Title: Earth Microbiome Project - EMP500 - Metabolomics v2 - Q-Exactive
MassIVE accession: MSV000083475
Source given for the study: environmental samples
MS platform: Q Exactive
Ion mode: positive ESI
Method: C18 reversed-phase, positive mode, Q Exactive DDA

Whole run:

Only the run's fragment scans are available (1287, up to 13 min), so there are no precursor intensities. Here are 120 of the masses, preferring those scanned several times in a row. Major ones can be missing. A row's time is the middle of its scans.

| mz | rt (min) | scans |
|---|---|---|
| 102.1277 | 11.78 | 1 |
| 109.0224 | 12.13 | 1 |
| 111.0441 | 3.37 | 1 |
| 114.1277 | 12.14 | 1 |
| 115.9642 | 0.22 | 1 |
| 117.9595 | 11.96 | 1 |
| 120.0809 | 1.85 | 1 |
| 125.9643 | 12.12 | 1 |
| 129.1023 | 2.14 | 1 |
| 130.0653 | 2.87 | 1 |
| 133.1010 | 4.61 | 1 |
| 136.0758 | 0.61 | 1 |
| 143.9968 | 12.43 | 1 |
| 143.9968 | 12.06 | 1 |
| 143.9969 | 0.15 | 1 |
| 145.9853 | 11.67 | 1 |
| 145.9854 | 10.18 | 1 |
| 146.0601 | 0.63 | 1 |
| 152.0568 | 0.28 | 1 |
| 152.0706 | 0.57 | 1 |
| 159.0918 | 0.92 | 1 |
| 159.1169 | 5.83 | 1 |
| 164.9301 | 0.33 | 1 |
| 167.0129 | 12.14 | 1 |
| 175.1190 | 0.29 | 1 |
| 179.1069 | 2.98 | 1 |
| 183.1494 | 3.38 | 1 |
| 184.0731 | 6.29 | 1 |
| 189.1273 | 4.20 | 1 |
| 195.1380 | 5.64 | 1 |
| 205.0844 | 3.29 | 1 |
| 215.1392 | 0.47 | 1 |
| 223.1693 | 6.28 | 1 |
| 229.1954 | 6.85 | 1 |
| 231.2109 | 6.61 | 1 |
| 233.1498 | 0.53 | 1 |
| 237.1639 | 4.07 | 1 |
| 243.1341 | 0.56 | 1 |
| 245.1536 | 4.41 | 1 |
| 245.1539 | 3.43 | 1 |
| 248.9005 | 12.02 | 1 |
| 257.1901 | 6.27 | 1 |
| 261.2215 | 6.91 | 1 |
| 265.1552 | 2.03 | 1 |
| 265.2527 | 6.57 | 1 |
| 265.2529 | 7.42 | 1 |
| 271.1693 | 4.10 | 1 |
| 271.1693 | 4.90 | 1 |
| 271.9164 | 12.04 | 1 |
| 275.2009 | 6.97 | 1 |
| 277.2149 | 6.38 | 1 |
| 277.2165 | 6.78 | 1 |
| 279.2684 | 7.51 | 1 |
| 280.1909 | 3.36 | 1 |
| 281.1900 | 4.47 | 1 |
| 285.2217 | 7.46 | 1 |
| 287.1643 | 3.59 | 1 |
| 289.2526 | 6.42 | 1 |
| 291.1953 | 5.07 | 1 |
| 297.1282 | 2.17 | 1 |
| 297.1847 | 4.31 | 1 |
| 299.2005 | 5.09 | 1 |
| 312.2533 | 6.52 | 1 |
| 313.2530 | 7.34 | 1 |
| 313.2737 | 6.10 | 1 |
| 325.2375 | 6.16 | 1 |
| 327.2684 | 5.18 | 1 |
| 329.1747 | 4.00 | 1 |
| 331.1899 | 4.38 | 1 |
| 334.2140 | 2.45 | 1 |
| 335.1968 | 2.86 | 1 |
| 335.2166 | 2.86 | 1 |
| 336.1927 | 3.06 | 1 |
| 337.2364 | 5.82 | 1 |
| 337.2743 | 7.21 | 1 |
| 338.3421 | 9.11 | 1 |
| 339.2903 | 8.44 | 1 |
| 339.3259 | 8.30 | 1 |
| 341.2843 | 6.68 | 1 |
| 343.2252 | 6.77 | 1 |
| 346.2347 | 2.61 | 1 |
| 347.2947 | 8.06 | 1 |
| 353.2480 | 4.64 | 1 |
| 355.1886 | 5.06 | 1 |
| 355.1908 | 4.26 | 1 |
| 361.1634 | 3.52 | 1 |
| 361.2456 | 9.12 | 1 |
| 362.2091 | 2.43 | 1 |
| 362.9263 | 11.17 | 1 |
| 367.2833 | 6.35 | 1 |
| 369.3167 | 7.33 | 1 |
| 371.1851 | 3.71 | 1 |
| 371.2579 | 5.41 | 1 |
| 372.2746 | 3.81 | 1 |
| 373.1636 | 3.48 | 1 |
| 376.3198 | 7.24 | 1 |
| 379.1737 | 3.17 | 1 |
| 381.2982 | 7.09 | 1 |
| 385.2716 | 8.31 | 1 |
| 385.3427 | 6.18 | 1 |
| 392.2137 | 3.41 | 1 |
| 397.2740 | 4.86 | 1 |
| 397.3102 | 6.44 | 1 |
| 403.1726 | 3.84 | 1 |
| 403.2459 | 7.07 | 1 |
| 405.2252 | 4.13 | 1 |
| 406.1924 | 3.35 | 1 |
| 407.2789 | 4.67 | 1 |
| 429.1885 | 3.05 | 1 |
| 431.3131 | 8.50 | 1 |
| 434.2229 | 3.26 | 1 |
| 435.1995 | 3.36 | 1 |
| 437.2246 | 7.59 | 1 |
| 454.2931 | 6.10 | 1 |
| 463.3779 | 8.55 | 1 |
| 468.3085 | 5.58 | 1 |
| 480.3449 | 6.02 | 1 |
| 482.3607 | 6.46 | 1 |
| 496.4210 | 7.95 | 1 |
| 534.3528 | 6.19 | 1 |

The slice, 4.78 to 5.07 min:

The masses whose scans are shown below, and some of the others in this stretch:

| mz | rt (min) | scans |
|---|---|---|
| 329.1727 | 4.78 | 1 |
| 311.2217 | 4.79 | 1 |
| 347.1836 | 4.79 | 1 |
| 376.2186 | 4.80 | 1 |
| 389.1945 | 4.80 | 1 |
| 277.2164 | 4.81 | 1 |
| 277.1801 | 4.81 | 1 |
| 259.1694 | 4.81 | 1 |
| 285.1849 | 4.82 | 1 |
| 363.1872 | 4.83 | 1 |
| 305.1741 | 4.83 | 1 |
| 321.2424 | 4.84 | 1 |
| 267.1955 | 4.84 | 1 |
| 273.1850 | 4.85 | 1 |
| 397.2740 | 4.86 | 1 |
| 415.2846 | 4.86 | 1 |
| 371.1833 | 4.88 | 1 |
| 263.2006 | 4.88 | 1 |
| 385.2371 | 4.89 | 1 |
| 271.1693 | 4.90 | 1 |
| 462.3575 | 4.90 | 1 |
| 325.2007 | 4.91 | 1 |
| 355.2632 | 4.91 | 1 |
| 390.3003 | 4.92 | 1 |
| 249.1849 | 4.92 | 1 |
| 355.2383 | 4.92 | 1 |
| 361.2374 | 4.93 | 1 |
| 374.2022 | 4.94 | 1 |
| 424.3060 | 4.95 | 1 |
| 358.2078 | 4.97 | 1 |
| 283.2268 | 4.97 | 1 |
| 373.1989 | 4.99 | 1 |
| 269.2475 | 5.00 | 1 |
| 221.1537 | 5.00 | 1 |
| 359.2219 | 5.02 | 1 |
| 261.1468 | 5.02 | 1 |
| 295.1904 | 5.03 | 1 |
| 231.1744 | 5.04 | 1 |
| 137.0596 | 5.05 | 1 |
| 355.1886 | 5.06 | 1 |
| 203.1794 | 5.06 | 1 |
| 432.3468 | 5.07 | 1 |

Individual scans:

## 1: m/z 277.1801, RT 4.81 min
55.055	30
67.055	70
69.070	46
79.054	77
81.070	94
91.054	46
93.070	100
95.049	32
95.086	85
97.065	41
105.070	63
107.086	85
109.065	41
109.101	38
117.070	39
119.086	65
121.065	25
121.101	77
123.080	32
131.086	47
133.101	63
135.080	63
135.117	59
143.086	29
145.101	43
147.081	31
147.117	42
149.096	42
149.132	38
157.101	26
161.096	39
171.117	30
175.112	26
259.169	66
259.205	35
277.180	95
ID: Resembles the [M+H-H2O]+ spectrum of FA 18:3;O2 (m/z 293.2111); the precursor differs by -CH4. Ion formula C17H25O3+. The formula is firmer than the structure.
Peak assignments:
- 55.055 C4H7+
- 67.055 C5H7+
- 69.070 C5H9+
- 79.054 C6H7+
- 81.070 C6H9+
- 91.054 C7H7+
- 93.070 C7H9+
- 95.049 C6H7O+
- 95.086 C7H11+
- 97.065 C6H9O+
- 105.070 C8H9+
- 107.086 C8H11+
- 109.065 C7H9O+
- 109.101 C8H13+
- 117.070 C9H9+
- 119.086 C9H11+
- 121.065 C8H9O+
- 123.080 C8H11O+
- 135.080 C9H11O+
- 143.086 C11H11+
- 147.081 C10H11O+
- 149.096 C10H13O+
- 157.101 C12H13+
- 161.096 C11H13O+
- 259.169 C17H23O2+
- 277.180 precursor

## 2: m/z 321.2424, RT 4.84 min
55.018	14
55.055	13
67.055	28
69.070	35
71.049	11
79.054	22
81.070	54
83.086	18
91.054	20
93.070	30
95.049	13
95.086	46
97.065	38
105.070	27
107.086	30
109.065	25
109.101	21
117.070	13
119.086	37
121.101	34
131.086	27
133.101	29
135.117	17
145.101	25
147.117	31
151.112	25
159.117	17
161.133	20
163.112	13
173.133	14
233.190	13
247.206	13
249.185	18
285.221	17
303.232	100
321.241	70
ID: Likely formula C20H32O3 ([M+H]+, ion C20H33O3+).
Peak assignments:
- 55.018 C3H3O+
- 55.055 C4H7+
- 67.055 C5H7+
- 69.070 C5H9+
- 71.049 C4H7O+
- 79.054 C6H7+
- 81.070 C6H9+
- 83.086 C6H11+
- 91.054 C7H7+
- 93.070 C7H9+
- 95.049 C6H7O+
- 95.086 C7H11+
- 97.065 C6H9O+
- 105.070 C8H9+
- 107.086 C8H11+
- 109.065 C7H9O+
- 109.101 C8H13+
- 117.070 C9H9+
- 119.086 C9H11+
- 151.112 C10H15O+
- 161.133 C12H17+
- 163.112 C11H15O+
- 173.133 C13H17+
- 233.190 C16H25O+
- 247.206 C17H27O+
- 249.185 C16H25O2+
- 285.221 C20H29O+
- 303.232 C20H31O2+
- 321.241 precursor

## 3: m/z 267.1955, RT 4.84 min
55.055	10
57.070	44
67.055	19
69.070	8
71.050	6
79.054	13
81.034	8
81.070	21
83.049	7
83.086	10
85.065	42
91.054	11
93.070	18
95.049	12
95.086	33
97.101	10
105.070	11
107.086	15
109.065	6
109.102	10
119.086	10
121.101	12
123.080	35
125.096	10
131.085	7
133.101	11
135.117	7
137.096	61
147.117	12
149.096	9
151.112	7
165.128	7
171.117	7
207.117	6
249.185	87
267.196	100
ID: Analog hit: FA 18:2;O3 | [M+H-2H2O]+ | delta -26.0157 | -C2H2. Ion formula C16H27O3+. The scaffold is a hypothesis.
Peak assignments:
- 55.055 C4H7+
- 57.070 C4H9+
- 67.055 C5H7+
- 69.070 C5H9+
- 71.050 C4H7O+
- 79.054 C6H7+
- 81.034 C5H5O+
- 81.070 C6H9+
- 83.049 C5H7O+
- 83.086 C6H11+
- 91.054 C7H7+
- 93.070 C7H9+
- 95.049 C6H7O+
- 95.086 C7H11+
- 97.101 C7H13+
- 105.070 C8H9+
- 107.086 C8H11+
- 109.065 C7H9O+
- 109.102 C8H13+
- 119.086 C9H11+
- 123.080 C8H11O+
- 125.096 C8H13O+
- 137.096 C9H13O+
- 149.096 C10H13O+
- 151.112 C10H15O+
- 171.117 C13H15+
- 249.185 C16H25O2+
- 267.196 precursor

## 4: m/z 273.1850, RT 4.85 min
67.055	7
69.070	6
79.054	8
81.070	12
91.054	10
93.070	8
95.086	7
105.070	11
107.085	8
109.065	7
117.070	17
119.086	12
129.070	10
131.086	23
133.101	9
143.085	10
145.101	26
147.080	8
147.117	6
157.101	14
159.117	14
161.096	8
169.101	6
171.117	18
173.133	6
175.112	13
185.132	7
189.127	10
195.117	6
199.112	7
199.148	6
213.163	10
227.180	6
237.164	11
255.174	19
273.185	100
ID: Ion formula C18H25O2+; adduct and structure open.
Peak assignments:
- 67.055 C5H7+
- 69.070 C5H9+
- 79.054 C6H7+
- 81.070 C6H9+
- 91.054 C7H7+
- 93.070 C7H9+
- 95.086 C7H11+
- 105.070 C8H9+
- 107.085 C8H11+
- 109.065 C7H9O+
- 117.070 C9H9+
- 119.086 C9H11+
- 129.070 C10H9+
- 143.085 C11H11+
- 147.080 C10H11O+
- 157.101 C12H13+
- 161.096 C11H13O+
- 169.101 C13H13+
- 171.117 C13H15+
- 173.133 C13H17+
- 175.112 C12H15O+
- 185.132 C14H17+
- 189.127 C13H17O+
- 195.117 C15H15+
- 199.112 C14H15O+
- 199.148 C15H19+
- 213.163 C16H21+
- 227.180 C17H23+
- 237.164 C18H21+
- 255.174 C18H23O+
- 273.185 precursor

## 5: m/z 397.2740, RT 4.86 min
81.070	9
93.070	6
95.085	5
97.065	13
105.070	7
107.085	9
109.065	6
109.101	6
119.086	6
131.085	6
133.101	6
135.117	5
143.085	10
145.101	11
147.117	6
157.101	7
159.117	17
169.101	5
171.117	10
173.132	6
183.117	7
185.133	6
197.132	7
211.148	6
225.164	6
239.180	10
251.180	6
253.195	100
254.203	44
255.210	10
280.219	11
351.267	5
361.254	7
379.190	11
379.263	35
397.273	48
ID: Best ion formula, uncertain: C26H37O3+.
Peak assignments:
- 81.070 C6H9+
- 93.070 C7H9+
- 95.085 C7H11+
- 97.065 C6H9O+
- 105.070 C8H9+
- 107.085 C8H11+
- 109.065 C7H9O+
- 109.101 C8H13+
- 119.086 C9H11+
- 143.085 C11H11+
- 157.101 C12H13+
- 169.101 C13H13+
- 171.117 C13H15+
- 173.132 C13H17+
- 183.117 C14H15+
- 185.133 C14H17+
- 197.132 C15H17+
- 211.148 C16H19+
- 225.164 C17H21+
- 239.180 C18H23+
- 251.180 C19H23+
- 253.195 C19H25+
- 254.203 C19H26+•
- 255.210 C19H27+
- 280.219 C21H28+•
- 351.267 C25H35O+
- 361.254 C26H33O+
- 379.263 C26H35O2+
- 397.273 precursor

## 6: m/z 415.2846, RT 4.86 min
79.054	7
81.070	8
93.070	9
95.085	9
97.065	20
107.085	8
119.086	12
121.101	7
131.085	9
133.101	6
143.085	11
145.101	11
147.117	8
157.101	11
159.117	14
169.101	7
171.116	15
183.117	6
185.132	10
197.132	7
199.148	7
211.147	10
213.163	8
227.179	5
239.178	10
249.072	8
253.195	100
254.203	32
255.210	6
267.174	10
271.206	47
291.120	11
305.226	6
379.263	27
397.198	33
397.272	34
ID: Best ion formula, uncertain: C26H39O4+.
Peak assignments:
- 79.054 C6H7+
- 81.070 C6H9+
- 93.070 C7H9+
- 95.085 C7H11+
- 97.065 C6H9O+
- 107.085 C8H11+
- 119.086 C9H11+
- 143.085 C11H11+
- 157.101 C12H13+
- 169.101 C13H13+
- 171.116 C13H15+
- 183.117 C14H15+
- 185.132 C14H17+
- 197.132 C15H17+
- 199.148 C15H19+
- 211.147 C16H19+
- 213.163 C16H21+
- 227.179 C17H23+
- 253.195 C19H25+
- 254.203 C19H26+•
- 267.174 C19H23O+
- 271.206 C19H27O+
- 305.226 C23H29+
- 379.263 C26H35O2+
- 397.272 C26H37O3+

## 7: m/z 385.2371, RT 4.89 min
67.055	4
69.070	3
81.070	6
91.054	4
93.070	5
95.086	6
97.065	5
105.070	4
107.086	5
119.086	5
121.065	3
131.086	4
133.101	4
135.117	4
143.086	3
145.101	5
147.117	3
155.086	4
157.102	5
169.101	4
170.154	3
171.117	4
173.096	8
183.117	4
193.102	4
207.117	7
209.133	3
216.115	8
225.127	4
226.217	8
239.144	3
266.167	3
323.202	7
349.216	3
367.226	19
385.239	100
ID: Ion formula C24H33O4+; adduct and structure open.
Peak assignments:
- 67.055 C5H7+
- 69.070 C5H9+
- 81.070 C6H9+
- 91.054 C7H7+
- 93.070 C7H9+
- 95.086 C7H11+
- 97.065 C6H9O+
- 105.070 C8H9+
- 107.086 C8H11+
- 119.086 C9H11+
- 121.065 C8H9O+
- 143.086 C11H11+
- 155.086 C12H11+
- 157.102 C12H13+
- 169.101 C13H13+
- 171.117 C13H15+
- 173.096 C12H13O+
- 183.117 C14H15+
- 193.102 C15H13+
- 207.117 C16H15+
- 209.133 C16H17+
- 216.115 C14H16O2+•
- 225.127 C16H17O+
- 239.144 C17H19O+
- 266.167 C19H22O+•
- 349.216 C24H29O2+
- 367.226 C24H31O3+
- 385.239 precursor

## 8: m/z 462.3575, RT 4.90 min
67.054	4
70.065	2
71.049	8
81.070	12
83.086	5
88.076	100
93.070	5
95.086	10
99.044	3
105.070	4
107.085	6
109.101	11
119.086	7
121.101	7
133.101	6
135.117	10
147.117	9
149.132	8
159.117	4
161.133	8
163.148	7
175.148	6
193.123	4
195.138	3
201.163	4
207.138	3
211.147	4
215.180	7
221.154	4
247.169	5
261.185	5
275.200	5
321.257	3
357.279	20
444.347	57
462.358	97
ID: Level 3: related to the [M+H]+ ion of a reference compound, CC(NC1CCC2(C)C(C1)CC(O)C1C2CCC2(C)C(C(C)CCC(=O)O)CCC12)C(=O)O, with +CH2 -O (-1.9793 Da). That gives C28H47NO4 ([M+H]+). The link is tentative.
Peak assignments:
- 67.054 C5H7+
- 81.070 C6H9+
- 83.086 C6H11+
- 88.076 C4H10NO+
- 93.070 C7H9+
- 95.086 C7H11+
- 105.070 C8H9+
- 107.085 C8H11+
- 109.101 C8H13+
- 119.086 C9H11+
- 149.132 C11H17+
- 161.133 C12H17+
- 163.148 C12H19+
- 175.148 C13H19+
- 193.123 C12H17O2+
- 195.138 C12H19O2+
- 201.163 C15H21+
- 207.138 C13H19O2+
- 211.147 C16H19+
- 215.180 C16H23+
- 221.154 C14H21O2+
- 247.169 C16H23O2+
- 261.185 C17H25O2+
- 275.200 C18H27O2+
- 357.279 C24H37O2+
- 444.347 C28H46NO3+
- 462.358 precursor

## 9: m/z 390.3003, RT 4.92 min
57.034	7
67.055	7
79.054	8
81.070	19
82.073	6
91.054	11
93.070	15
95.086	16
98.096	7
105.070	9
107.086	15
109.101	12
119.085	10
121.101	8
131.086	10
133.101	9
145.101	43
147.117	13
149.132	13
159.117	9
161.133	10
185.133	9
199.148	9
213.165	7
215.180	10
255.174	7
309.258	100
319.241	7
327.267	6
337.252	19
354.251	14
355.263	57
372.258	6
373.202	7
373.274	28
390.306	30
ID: Ion formula C24H40NO3+; adduct and structure open.
Peak assignments:
- 57.034 C3H5O+
- 67.055 C5H7+
- 79.054 C6H7+
- 81.070 C6H9+
- 91.054 C7H7+
- 93.070 C7H9+
- 95.086 C7H11+
- 105.070 C8H9+
- 107.086 C8H11+
- 109.101 C8H13+
- 119.085 C9H11+
- 149.132 C11H17+
- 161.133 C12H17+
- 185.133 C14H17+
- 199.148 C15H19+
- 213.165 C16H21+
- 215.180 C16H23+
- 309.258 C23H33+
- 319.241 C24H31+
- 337.252 C24H33O+
- 355.263 C24H35O2+
- 373.274 C24H37O3+
Chance of each structure:
- CC(CCC(=O)O)C1CCC2C3=CCC4CCCCC4(C)C3CC(=O)C21C as [M+NH4]+ (in silico): 0.07
- CC(CCC(=O)O)C1CCC2C3CCC4CC(N)CCC4(C)C3CC(=O)C12C as [M+H]+ (in silico): 0.03
- something else: 0.90

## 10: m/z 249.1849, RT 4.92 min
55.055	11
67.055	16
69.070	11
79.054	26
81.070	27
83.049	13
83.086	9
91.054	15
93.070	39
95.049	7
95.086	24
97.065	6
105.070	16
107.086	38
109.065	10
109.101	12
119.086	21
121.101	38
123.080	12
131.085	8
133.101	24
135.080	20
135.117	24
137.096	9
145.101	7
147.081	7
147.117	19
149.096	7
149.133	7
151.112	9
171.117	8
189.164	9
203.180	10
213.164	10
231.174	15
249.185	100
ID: Ion formula C16H25O2+; adduct and structure open.
Peak assignments:
- 55.055 C4H7+
- 67.055 C5H7+
- 69.070 C5H9+
- 79.054 C6H7+
- 81.070 C6H9+
- 83.049 C5H7O+
- 83.086 C6H11+
- 91.054 C7H7+
- 93.070 C7H9+
- 95.049 C6H7O+
- 95.086 C7H11+
- 97.065 C6H9O+
- 105.070 C8H9+
- 107.086 C8H11+
- 109.065 C7H9O+
- 109.101 C8H13+
- 119.086 C9H11+
- 123.080 C8H11O+
- 135.080 C9H11O+
- 137.096 C9H13O+
- 147.081 C10H11O+
- 149.096 C10H13O+
- 149.133 C11H17+
- 151.112 C10H15O+
- 171.117 C13H15+
- 189.164 C14H21+
- 203.180 C15H23+
- 213.164 C16H21+
- 231.174 C16H23O+
- 249.185 precursor

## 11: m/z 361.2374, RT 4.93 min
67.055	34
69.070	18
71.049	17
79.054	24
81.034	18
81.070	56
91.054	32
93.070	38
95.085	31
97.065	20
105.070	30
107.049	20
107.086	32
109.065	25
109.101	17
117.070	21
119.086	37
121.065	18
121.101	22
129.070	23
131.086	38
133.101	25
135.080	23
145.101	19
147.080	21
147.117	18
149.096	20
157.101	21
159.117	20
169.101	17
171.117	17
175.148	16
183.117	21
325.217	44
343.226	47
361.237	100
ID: Ion formula C22H33O4+; adduct and structure open.
Peak assignments:
- 67.055 C5H7+
- 69.070 C5H9+
- 71.049 C4H7O+
- 79.054 C6H7+
- 81.034 C5H5O+
- 81.070 C6H9+
- 91.054 C7H7+
- 93.070 C7H9+
- 95.085 C7H11+
- 97.065 C6H9O+
- 105.070 C8H9+
- 107.049 C7H7O+
- 107.086 C8H11+
- 109.065 C7H9O+
- 109.101 C8H13+
- 117.070 C9H9+
- 119.086 C9H11+
- 121.065 C8H9O+
- 129.070 C10H9+
- 135.080 C9H11O+
- 147.080 C10H11O+
- 149.096 C10H13O+
- 157.101 C12H13+
- 169.101 C13H13+
- 171.117 C13H15+
- 175.148 C13H19+
- 183.117 C14H15+
- 325.217 C22H29O2+
- 343.226 C22H31O3+
- 361.237 precursor

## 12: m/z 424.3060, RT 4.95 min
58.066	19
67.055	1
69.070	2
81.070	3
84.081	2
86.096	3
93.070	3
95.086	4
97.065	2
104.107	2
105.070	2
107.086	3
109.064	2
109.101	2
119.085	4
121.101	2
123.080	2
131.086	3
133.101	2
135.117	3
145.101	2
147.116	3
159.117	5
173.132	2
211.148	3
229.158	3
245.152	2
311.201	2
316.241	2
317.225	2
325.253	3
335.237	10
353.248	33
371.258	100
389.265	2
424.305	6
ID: Ion formula C24H42NO5+; adduct and structure open. Class: Steroids and steroid derivatives.
Peak assignments:
- 95.086 C7H11+
- 335.237 C24H31O+
- 353.248 C24H33O2+
- 371.258 C24H35O3+
- 424.305 precursor

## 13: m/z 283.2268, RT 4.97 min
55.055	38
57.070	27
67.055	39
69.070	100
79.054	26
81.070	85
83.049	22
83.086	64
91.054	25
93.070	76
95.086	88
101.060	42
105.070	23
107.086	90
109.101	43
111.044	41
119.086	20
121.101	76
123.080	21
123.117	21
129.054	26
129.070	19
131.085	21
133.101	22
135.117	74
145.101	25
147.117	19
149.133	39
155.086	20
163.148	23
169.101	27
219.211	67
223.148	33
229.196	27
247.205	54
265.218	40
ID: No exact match. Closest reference: FA 18:2 ([M+H]+ 281.2475), shifted by +1.9793 (+O -CH2). So [M+H]+ of C17H30O3. Treat the relationship as a lead only.
Peak assignments:
- 55.055 C4H7+
- 57.070 C4H9+
- 67.055 C5H7+
- 69.070 C5H9+
- 79.054 C6H7+
- 81.070 C6H9+
- 83.049 C5H7O+
- 83.086 C6H11+
- 91.054 C7H7+
- 93.070 C7H9+
- 95.086 C7H11+
- 101.060 C5H9O2+
- 105.070 C8H9+
- 107.086 C8H11+
- 109.101 C8H13+
- 111.044 C6H7O2+
- 119.086 C9H11+
- 123.080 C8H11O+
- 123.117 C9H15+
- 149.133 C11H17+

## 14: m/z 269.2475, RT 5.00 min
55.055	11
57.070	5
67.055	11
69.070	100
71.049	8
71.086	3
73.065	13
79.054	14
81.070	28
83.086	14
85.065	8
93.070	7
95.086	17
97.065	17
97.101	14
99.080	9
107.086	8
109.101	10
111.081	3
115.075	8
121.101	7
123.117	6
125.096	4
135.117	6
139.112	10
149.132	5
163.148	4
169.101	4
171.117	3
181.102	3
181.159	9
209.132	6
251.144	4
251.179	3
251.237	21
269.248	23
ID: Ion formula C17H33O2+; adduct and structure open.
Peak assignments:
- 55.055 C4H7+
- 57.070 C4H9+
- 67.055 C5H7+
- 69.070 C5H9+
- 71.049 C4H7O+
- 73.065 C4H9O+
- 79.054 C6H7+
- 81.070 C6H9+
- 83.086 C6H11+
- 85.065 C5H9O+
- 93.070 C7H9+
- 95.086 C7H11+
- 97.065 C6H9O+
- 97.101 C7H13+
- 99.080 C6H11O+
- 107.086 C8H11+
- 109.101 C8H13+
- 115.075 C6H11O2+
- 123.117 C9H15+
- 139.112 C9H15O+
- 181.159 C12H21O+
- 251.237 C17H31O+
- 269.248 precursor

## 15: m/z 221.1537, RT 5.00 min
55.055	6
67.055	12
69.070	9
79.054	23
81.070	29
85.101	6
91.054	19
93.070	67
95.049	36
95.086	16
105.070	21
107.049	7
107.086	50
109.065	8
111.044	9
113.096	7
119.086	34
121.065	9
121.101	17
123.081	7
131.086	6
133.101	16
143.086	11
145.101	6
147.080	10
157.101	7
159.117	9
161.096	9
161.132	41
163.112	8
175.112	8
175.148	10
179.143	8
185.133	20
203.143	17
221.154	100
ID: Ion formula C14H21O2+; adduct and structure open.
Peak assignments:
- 55.055 C4H7+
- 67.055 C5H7+
- 69.070 C5H9+
- 79.054 C6H7+
- 81.070 C6H9+
- 85.101 C6H13+
- 91.054 C7H7+
- 93.070 C7H9+
- 95.049 C6H7O+
- 95.086 C7H11+
- 105.070 C8H9+
- 107.049 C7H7O+
- 107.086 C8H11+
- 109.065 C7H9O+
- 111.044 C6H7O2+
- 113.096 C7H13O+
- 119.086 C9H11+
- 121.065 C8H9O+
- 123.081 C8H11O+
- 143.086 C11H11+
- 147.080 C10H11O+
- 157.101 C12H13+
- 161.096 C11H13O+
- 161.132 C12H17+
- 163.112 C11H15O+
- 175.112 C12H15O+
- 175.148 C13H19+
- 179.143 C12H19O+
- 185.133 C14H17+
- 203.143 C14H19O+
- 221.154 precursor

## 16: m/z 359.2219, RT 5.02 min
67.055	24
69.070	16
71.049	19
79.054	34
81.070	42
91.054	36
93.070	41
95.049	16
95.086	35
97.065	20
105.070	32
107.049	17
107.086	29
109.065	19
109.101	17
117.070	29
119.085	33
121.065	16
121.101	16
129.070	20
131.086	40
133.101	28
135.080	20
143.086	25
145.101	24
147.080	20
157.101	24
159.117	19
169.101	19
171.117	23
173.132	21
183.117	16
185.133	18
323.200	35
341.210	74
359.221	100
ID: Likely formula C22H30O4 ([M+H]+, ion C22H31O4+).
Peak assignments:
- 67.055 C5H7+
- 69.070 C5H9+
- 71.049 C4H7O+
- 79.054 C6H7+
- 81.070 C6H9+
- 91.054 C7H7+
- 93.070 C7H9+
- 95.049 C6H7O+
- 95.086 C7H11+
- 97.065 C6H9O+
- 105.070 C8H9+
- 107.049 C7H7O+
- 107.086 C8H11+
- 109.065 C7H9O+
- 109.101 C8H13+
- 117.070 C9H9+
- 119.085 C9H11+
- 121.065 C8H9O+
- 129.070 C10H9+
- 135.080 C9H11O+
- 143.086 C11H11+
- 147.080 C10H11O+
- 157.101 C12H13+
- 169.101 C13H13+
- 171.117 C13H15+
- 173.132 C13H17+
- 183.117 C14H15+
- 185.133 C14H17+
- 323.200 C22H27O2+
- 341.210 C22H29O3+
- 359.221 precursor
Chance of each structure for C22H30O4 [M+H]+:
- Canrenoic acid, CC12CCC(=O)C=C1C=CC1C2CCC2(C)C1CCC2(O)CCC(=O)O: 0.19
- something else: 0.81

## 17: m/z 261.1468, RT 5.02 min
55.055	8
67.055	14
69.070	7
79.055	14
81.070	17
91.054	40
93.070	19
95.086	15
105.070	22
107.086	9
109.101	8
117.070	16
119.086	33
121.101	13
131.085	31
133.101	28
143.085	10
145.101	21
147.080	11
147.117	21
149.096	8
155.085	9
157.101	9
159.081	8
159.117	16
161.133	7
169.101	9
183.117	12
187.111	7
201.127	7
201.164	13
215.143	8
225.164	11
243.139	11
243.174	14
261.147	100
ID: Ion formula C14H22NaO3+; adduct and structure open. Another ion of the same compound would help confirm this.
Peak assignments:
- 55.055 C4H7+
- 67.055 C5H7+
- 69.070 C5H9+
- 79.055 C6H7+
- 81.070 C6H9+
- 91.054 C7H7+
- 93.070 C7H9+
- 95.086 C7H11+
- 105.070 C8H9+
- 107.086 C8H11+
- 109.101 C8H13+
- 117.070 C9H9+
- 119.086 C9H11+
- 143.085 C11H11+
- 147.080 C10H11O+
- 149.096 C10H13O+
- 155.085 C12H11+
- 157.101 C12H13+
- 159.081 C11H11O+
- 161.133 C12H17+
- 169.101 C13H13+
- 183.117 C14H15+
- 187.111 C13H15O+
- 201.127 C14H17O+
- 261.147 precursor

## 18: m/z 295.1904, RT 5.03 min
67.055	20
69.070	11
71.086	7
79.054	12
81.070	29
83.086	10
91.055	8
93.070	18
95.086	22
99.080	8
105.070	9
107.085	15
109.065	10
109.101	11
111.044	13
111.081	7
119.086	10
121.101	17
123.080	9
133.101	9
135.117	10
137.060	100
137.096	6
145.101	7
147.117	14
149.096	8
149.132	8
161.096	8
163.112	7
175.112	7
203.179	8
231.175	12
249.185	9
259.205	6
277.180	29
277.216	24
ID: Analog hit: FA 18:2;O3 | [M+H-2H2O]+ | delta +1.9793 | +O -CH2. That gives C17H27O4+. The formula is firmer than the structure.
Peak assignments:
- 67.055 C5H7+
- 69.070 C5H9+
- 79.054 C6H7+
- 81.070 C6H9+
- 83.086 C6H11+
- 91.055 C7H7+
- 93.070 C7H9+
- 95.086 C7H11+
- 99.080 C6H11O+
- 105.070 C8H9+
- 107.085 C8H11+
- 109.065 C7H9O+
- 109.101 C8H13+
- 111.044 C6H7O2+
- 111.081 C7H11O+
- 119.086 C9H11+
- 123.080 C8H11O+
- 137.060 C8H9O2+
- 137.096 C9H13O+
- 149.096 C10H13O+
- 149.132 C11H17+
- 161.096 C11H13O+
- 163.112 C11H15O+
- 175.112 C12H15O+
- 231.175 C16H23O+
- 249.185 C16H25O2+
- 277.180 C17H25O3+

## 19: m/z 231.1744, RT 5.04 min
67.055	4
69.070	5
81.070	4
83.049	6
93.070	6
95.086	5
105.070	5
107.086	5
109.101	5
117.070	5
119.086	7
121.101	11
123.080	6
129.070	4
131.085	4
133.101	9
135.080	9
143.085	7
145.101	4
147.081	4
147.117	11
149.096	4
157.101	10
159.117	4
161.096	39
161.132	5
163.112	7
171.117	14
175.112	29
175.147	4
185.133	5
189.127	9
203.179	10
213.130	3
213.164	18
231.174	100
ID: Ion formula C16H23O+; adduct and structure open.
Peak assignments:
- 67.055 C5H7+
- 69.070 C5H9+
- 81.070 C6H9+
- 83.049 C5H7O+
- 93.070 C7H9+
- 95.086 C7H11+
- 105.070 C8H9+
- 107.086 C8H11+
- 109.101 C8H13+
- 117.070 C9H9+
- 119.086 C9H11+
- 123.080 C8H11O+
- 129.070 C10H9+
- 135.080 C9H11O+
- 143.085 C11H11+
- 147.081 C10H11O+
- 149.096 C10H13O+
- 157.101 C12H13+
- 161.096 C11H13O+
- 161.132 C12H17+
- 163.112 C11H15O+
- 171.117 C13H15+
- 175.112 C12H15O+
- 175.147 C13H19+
- 185.133 C14H17+
- 189.127 C13H17O+
- 203.179 C15H23+
- 213.164 C16H21+
- 231.174 precursor

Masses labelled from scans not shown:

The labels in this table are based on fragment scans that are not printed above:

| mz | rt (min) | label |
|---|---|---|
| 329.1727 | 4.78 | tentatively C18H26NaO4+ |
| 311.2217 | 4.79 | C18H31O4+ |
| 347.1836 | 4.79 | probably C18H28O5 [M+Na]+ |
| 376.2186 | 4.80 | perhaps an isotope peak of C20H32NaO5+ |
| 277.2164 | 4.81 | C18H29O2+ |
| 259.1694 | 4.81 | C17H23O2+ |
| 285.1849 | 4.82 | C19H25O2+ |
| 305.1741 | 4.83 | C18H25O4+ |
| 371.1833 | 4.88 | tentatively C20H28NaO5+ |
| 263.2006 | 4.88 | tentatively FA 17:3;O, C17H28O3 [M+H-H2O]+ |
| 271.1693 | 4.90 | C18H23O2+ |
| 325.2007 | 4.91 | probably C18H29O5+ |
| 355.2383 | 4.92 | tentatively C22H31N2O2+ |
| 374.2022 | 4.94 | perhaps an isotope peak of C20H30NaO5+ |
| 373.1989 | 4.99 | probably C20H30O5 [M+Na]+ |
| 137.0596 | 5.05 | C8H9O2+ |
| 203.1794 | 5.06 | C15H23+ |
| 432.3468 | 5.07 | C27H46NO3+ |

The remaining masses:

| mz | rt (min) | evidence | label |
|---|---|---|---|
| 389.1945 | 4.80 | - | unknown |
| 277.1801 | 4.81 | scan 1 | C17H25O3+ |
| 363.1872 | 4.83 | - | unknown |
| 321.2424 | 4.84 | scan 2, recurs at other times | probably C20H32O3 [M+H]+ (perhaps background, or a peak's tail) |
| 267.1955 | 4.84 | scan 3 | C16H27O3+ |
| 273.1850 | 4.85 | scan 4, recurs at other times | C18H25O2+ (perhaps background, or a peak's tail) |
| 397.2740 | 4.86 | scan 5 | tentatively C26H37O3+ |
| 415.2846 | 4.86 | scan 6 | tentatively C26H39O4+ |
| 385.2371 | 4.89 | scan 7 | C24H33O4+ |
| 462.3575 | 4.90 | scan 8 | probably C28H47NO4 [M+H]+ |
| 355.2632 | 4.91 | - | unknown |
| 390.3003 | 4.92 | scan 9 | C24H40NO3+ |
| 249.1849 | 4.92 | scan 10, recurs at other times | C16H25O2+ (perhaps background, or a peak's tail) |
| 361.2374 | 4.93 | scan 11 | C22H33O4+ |
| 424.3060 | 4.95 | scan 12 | C24H42NO5+ |
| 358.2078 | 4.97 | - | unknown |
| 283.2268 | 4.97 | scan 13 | probably C17H30O3 [M+H]+ |
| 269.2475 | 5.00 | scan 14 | C17H33O2+ |
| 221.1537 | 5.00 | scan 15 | C14H21O2+ |
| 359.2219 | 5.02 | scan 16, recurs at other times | probably C22H30O4 [M+H]+ (perhaps background, or a peak's tail) |
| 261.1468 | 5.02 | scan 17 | probably C14H22NaO3+ |
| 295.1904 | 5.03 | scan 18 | C17H27O4+ |
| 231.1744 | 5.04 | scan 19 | C16H23O+ |
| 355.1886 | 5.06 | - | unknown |